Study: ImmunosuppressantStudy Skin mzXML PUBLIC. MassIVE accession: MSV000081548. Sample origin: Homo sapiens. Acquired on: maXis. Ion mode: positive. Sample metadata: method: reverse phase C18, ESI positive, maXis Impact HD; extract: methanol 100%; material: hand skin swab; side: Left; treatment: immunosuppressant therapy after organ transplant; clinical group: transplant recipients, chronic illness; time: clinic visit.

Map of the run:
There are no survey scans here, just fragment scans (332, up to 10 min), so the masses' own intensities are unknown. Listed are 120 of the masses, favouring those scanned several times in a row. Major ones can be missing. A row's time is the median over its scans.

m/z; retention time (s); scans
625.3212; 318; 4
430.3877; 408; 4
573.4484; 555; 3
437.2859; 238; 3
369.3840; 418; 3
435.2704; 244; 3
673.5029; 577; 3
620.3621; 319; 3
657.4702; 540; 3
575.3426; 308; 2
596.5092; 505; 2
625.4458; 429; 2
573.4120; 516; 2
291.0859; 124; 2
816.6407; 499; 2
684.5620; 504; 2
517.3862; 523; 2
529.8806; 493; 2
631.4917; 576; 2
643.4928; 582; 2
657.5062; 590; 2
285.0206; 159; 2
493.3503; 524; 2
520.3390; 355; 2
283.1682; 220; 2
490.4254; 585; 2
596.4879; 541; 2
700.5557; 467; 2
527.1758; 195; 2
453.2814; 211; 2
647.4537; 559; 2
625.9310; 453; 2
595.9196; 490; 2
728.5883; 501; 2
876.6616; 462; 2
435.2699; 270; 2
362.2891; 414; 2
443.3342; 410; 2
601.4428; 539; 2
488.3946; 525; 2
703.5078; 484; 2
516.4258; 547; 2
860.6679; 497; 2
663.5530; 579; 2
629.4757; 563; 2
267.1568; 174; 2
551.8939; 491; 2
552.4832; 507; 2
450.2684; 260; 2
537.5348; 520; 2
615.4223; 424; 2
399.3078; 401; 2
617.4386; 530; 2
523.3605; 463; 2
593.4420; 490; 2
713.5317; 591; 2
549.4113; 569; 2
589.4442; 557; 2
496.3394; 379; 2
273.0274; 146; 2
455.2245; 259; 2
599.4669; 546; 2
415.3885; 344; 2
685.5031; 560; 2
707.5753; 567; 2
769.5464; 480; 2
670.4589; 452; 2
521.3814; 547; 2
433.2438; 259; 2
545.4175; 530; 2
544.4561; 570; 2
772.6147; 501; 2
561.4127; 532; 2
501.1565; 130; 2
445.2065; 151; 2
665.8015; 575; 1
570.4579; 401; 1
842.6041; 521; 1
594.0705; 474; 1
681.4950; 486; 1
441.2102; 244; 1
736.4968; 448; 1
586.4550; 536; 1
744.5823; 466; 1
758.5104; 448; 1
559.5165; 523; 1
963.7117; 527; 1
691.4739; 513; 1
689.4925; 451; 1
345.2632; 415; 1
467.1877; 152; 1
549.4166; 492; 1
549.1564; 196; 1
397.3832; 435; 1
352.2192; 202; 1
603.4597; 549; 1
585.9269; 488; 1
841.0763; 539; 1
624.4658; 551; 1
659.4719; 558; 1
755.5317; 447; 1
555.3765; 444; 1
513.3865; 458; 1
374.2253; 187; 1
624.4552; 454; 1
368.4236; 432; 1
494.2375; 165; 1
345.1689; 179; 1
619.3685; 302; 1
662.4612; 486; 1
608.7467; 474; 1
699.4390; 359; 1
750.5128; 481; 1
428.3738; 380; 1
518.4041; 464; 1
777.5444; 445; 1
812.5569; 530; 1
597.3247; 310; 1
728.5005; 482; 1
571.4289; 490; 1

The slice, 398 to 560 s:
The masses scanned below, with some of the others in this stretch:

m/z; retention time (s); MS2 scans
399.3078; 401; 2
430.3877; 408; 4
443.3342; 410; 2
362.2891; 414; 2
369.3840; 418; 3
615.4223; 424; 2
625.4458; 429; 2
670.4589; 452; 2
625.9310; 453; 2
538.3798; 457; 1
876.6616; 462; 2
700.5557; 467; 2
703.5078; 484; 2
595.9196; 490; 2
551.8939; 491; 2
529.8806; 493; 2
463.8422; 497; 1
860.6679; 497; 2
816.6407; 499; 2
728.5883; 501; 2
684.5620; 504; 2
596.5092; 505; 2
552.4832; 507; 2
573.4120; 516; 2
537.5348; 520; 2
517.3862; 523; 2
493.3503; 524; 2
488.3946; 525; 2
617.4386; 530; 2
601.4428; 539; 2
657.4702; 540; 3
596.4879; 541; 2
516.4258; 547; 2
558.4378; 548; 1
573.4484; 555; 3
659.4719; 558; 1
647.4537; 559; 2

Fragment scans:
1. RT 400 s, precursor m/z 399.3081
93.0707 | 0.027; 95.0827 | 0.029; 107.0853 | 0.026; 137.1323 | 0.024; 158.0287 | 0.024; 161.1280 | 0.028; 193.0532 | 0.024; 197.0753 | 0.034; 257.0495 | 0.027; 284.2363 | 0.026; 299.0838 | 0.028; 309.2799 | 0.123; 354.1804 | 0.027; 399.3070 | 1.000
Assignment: Fragments with one fitting formula: 137.1323 C10H17+, 107.0853 C8H11+, 93.0707 C7H9+.

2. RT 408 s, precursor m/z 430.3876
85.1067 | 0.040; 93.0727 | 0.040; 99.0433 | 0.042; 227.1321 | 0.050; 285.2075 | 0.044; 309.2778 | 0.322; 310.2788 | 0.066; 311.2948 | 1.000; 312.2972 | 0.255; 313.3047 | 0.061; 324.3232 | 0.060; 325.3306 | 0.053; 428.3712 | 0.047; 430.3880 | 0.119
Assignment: Tentative composition C25H52NO4+. A better scan would help confirm this.
Peak formulas, by exact mass:
- 430.3880 C25H52NO4+ (precursor)
- 311.2948 C20H39O2+
- 99.0433 C5H7O2+
Ranked candidates for C25H52NO4 [M]+:
- bis(2-hydroxyethyl)-methyl-(2-octadecanoyloxyethyl)azanium, CCCCCCCCCCCCCCCCCC(=O)OCC[N+](C)(CCO)CCO 0.38
- other 0.62

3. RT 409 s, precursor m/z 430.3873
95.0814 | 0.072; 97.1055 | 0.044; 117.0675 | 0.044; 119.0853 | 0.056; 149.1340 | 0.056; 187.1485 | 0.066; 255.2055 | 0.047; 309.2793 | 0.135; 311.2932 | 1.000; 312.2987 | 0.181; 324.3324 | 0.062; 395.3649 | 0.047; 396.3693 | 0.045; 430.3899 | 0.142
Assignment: Tentative composition C25H52NO4+. A better scan would help confirm this.
Peak formulas, by exact mass:
- 430.3899 C25H52NO4+ (precursor)
- 311.2932 C20H39O2+
- 187.1485 C14H19+
- 119.0853 C9H11+

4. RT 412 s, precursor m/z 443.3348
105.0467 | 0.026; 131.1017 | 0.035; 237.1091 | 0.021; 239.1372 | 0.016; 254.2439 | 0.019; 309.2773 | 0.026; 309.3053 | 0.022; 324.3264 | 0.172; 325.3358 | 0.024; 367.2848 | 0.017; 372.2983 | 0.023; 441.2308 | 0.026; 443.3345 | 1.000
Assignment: Tentative composition C23H48NaO6+. Another ion of the same compound would help confirm this.

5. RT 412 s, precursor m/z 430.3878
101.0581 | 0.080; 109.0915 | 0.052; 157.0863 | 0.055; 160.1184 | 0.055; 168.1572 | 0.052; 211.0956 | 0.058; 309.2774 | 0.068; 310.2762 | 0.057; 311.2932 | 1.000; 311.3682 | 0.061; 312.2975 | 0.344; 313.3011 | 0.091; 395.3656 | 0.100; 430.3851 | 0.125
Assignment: Tentative composition C25H52NO4+.
Peak formulas, by exact mass:
- 430.3851 C25H52NO4+ (precursor)
- 311.3682 C22H47+
- 311.2932 C20H39O2+
- 157.0863 C8H13O3+

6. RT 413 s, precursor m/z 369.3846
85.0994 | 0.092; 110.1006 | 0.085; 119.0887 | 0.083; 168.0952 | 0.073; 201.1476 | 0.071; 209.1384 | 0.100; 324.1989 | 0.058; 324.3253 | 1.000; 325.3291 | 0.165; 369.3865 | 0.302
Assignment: [M+H]+ of C23H48N2O; probably Stearamidopropyl dimethylamine, CCCCCCCCCCCCCCCCCC(=O)NCCCN(C)C or a near isomer. Class: Fatty Acyls. A better scan would help confirm this.
Peak formulas, by exact mass:
- 369.3865 C23H49N2O+ (precursor)
- 324.3253 C21H42NO+ loss of C2H7N

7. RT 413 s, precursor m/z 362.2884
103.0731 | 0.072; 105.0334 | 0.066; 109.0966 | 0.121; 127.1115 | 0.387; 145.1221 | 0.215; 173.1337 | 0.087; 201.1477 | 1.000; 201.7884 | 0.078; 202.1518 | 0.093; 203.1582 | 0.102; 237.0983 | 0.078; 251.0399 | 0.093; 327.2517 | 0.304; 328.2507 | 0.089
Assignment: Mass differences fit H2O + NH3 to 327.2517. Fragments with one fitting formula: 173.1337 C13H17+. Formula candidates: C19H40NO5+ 0.24.

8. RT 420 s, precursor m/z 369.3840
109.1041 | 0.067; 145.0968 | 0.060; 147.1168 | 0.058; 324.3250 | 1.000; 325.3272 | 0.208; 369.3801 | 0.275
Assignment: [M+H]+ of C23H48N2O; probably Stearamidopropyl dimethylamine, CCCCCCCCCCCCCCCCCC(=O)NCCCN(C)C or a near isomer.
Peak formulas, by exact mass:
- 369.3801 C23H49N2O+ (precursor)
- 324.3250 C21H42NO+ loss of C2H7N
- 147.1168 C11H15+

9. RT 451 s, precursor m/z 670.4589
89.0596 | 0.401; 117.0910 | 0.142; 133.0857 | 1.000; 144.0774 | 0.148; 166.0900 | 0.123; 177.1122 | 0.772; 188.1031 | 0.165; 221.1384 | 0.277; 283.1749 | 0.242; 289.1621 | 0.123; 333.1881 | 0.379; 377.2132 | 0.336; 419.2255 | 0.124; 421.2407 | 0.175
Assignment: Fragments with one fitting formula: 89.0596 C4H9O2+. Often a marker: 89.0596 (polyethylene glycol unit); isomers are possible.

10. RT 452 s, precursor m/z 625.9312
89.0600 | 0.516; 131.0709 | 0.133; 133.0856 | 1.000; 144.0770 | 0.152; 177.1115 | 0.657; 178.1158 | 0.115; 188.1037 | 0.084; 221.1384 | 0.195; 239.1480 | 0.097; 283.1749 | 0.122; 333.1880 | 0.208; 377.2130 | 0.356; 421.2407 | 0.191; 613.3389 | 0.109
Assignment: Fragments with one fitting formula: 131.0709 C6H11O3+, 89.0600 C4H9O2+. Often a marker: 89.0600 (polyethylene glycol unit); isomers are possible.

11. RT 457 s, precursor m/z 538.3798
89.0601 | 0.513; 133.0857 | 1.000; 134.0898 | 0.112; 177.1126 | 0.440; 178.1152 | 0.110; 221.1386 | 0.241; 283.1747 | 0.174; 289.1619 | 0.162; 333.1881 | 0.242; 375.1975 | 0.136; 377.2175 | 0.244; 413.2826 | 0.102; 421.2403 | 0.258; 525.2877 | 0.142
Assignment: Fragments with one fitting formula: 89.0601 C4H9O2+. Often a marker: 89.0601 (polyethylene glycol unit); isomers are possible.

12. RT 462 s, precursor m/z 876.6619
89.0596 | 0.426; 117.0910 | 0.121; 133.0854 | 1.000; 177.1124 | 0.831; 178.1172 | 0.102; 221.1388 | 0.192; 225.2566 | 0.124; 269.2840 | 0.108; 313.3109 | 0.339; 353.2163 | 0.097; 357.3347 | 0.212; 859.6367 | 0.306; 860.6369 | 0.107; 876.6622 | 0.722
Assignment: Tentatively CCCCCCCCCCCCCCCCOCCOCCOCCOCCOCCOCCOCCOCCOCCOCCOCCOCCOCCOCCO or a related isomer (C44H90O15, [M+NH4]+).
Peak formulas, by exact mass:
- 876.6622 C44H94NO15+ (precursor)
- 859.6367 C44H91O15+ loss of NH3
- 357.3347 C22H45O3+
- 353.2163 C16H33O8+
- 313.3109 C20H41O2+
- 269.2840 C18H37O+
- 225.2566 C16H33+
- 221.1388 C10H21O5+
- 177.1124 C8H17O4+
- 133.0854 C6H13O3+
- 117.0910 C6H13O2+
- 89.0596 C4H9O2+
Ranked candidates for C44H90O15 [M+NH4]+:
- CCCCCCCCCCCCCCCCOCCOCCOCCOCCOCCOCCOCCOCCOCCOCCOCCOCCOCCOCCO 0.33
- other 0.67

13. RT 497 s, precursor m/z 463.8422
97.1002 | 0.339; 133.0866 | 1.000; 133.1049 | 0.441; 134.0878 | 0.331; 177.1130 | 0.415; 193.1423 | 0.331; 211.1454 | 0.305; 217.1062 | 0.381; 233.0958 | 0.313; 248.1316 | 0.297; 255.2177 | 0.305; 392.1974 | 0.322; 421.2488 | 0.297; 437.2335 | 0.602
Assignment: Fragments with one fitting formula: 133.0866 C6H13O3+, 97.1002 C7H13+. Often a marker: 133.0866 (polyethylene glycol unit); isomers are possible.

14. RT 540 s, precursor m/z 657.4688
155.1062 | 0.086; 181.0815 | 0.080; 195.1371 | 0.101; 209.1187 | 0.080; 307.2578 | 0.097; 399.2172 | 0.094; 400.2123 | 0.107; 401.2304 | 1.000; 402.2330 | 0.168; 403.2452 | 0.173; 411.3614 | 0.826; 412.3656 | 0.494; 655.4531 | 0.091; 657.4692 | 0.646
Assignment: Ion C38H66NaO7+, likely [M+Na]+ of C38H66O7; structure open. A better scan would help confirm this.
Peak formulas, by exact mass:
- 657.4692 C38H66NaO7+ (precursor)
- 403.2452 C22H36NaO5+
- 401.2304 C22H34NaO5+
- 209.1187 C12H17O3+
- 195.1371 C12H19O2+
- 155.1062 C9H15O2+

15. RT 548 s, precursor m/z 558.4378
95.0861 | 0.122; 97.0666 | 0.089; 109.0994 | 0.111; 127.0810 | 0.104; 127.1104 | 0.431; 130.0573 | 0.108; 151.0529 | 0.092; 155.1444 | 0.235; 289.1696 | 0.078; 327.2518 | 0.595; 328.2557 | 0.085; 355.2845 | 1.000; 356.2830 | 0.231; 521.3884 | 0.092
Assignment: Fragments with one fitting formula: 95.0861 C7H11+.

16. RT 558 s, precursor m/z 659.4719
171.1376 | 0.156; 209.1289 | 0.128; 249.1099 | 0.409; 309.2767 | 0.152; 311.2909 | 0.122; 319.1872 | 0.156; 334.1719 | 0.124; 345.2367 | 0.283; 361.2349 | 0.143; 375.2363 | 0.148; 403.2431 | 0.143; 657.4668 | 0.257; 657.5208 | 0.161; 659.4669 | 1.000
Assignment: No annotation.

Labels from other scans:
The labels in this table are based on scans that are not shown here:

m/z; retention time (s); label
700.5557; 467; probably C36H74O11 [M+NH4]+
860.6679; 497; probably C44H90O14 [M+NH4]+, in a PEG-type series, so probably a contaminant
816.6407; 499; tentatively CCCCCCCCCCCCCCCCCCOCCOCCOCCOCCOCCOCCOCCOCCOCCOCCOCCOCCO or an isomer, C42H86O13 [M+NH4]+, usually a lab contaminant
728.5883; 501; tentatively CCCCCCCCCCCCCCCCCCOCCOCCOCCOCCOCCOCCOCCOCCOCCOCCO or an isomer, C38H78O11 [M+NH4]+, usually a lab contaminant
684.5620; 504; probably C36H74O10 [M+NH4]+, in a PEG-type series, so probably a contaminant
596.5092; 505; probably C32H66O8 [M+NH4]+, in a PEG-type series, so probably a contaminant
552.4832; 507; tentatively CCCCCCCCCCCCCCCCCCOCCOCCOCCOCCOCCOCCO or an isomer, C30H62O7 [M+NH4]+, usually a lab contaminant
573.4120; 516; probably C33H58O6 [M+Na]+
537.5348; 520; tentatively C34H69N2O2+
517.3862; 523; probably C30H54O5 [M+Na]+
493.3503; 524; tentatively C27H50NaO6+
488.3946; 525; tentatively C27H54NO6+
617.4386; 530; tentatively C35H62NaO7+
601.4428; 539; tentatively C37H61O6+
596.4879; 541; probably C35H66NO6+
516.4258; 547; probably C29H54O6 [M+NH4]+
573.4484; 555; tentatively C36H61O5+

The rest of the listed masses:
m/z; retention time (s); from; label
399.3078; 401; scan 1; no label
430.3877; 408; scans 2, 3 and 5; tentatively C25H52NO4+
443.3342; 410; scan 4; tentatively C23H48NaO6+
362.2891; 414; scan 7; no label
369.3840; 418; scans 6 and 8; likely Stearamidopropyl dimethylamine or an isomer, C23H48N2O [M+H]+, usually a lab contaminant
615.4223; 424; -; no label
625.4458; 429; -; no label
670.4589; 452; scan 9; no label
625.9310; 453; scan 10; no label
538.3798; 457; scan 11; no label
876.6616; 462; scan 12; tentatively CCCCCCCCCCCCCCCCOCCOCCOCCOCCOCCOCCOCCOCCOCCOCCOCCOCCOCCOCCO or an isomer, C44H90O15 [M+NH4]+, usually a lab contaminant
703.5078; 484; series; probably an ethoxylated polymer, in a series with steps of C2H4O
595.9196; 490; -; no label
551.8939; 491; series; probably an ethoxylated polymer, in a series with steps of C2H4O
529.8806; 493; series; probably an ethoxylated polymer, in a series with steps of C2H4O
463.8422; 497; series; probably an ethoxylated polymer, in a series with steps of C2H4O
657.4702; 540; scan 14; probably C38H66O7 [M+Na]+
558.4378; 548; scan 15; no label
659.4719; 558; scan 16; no label
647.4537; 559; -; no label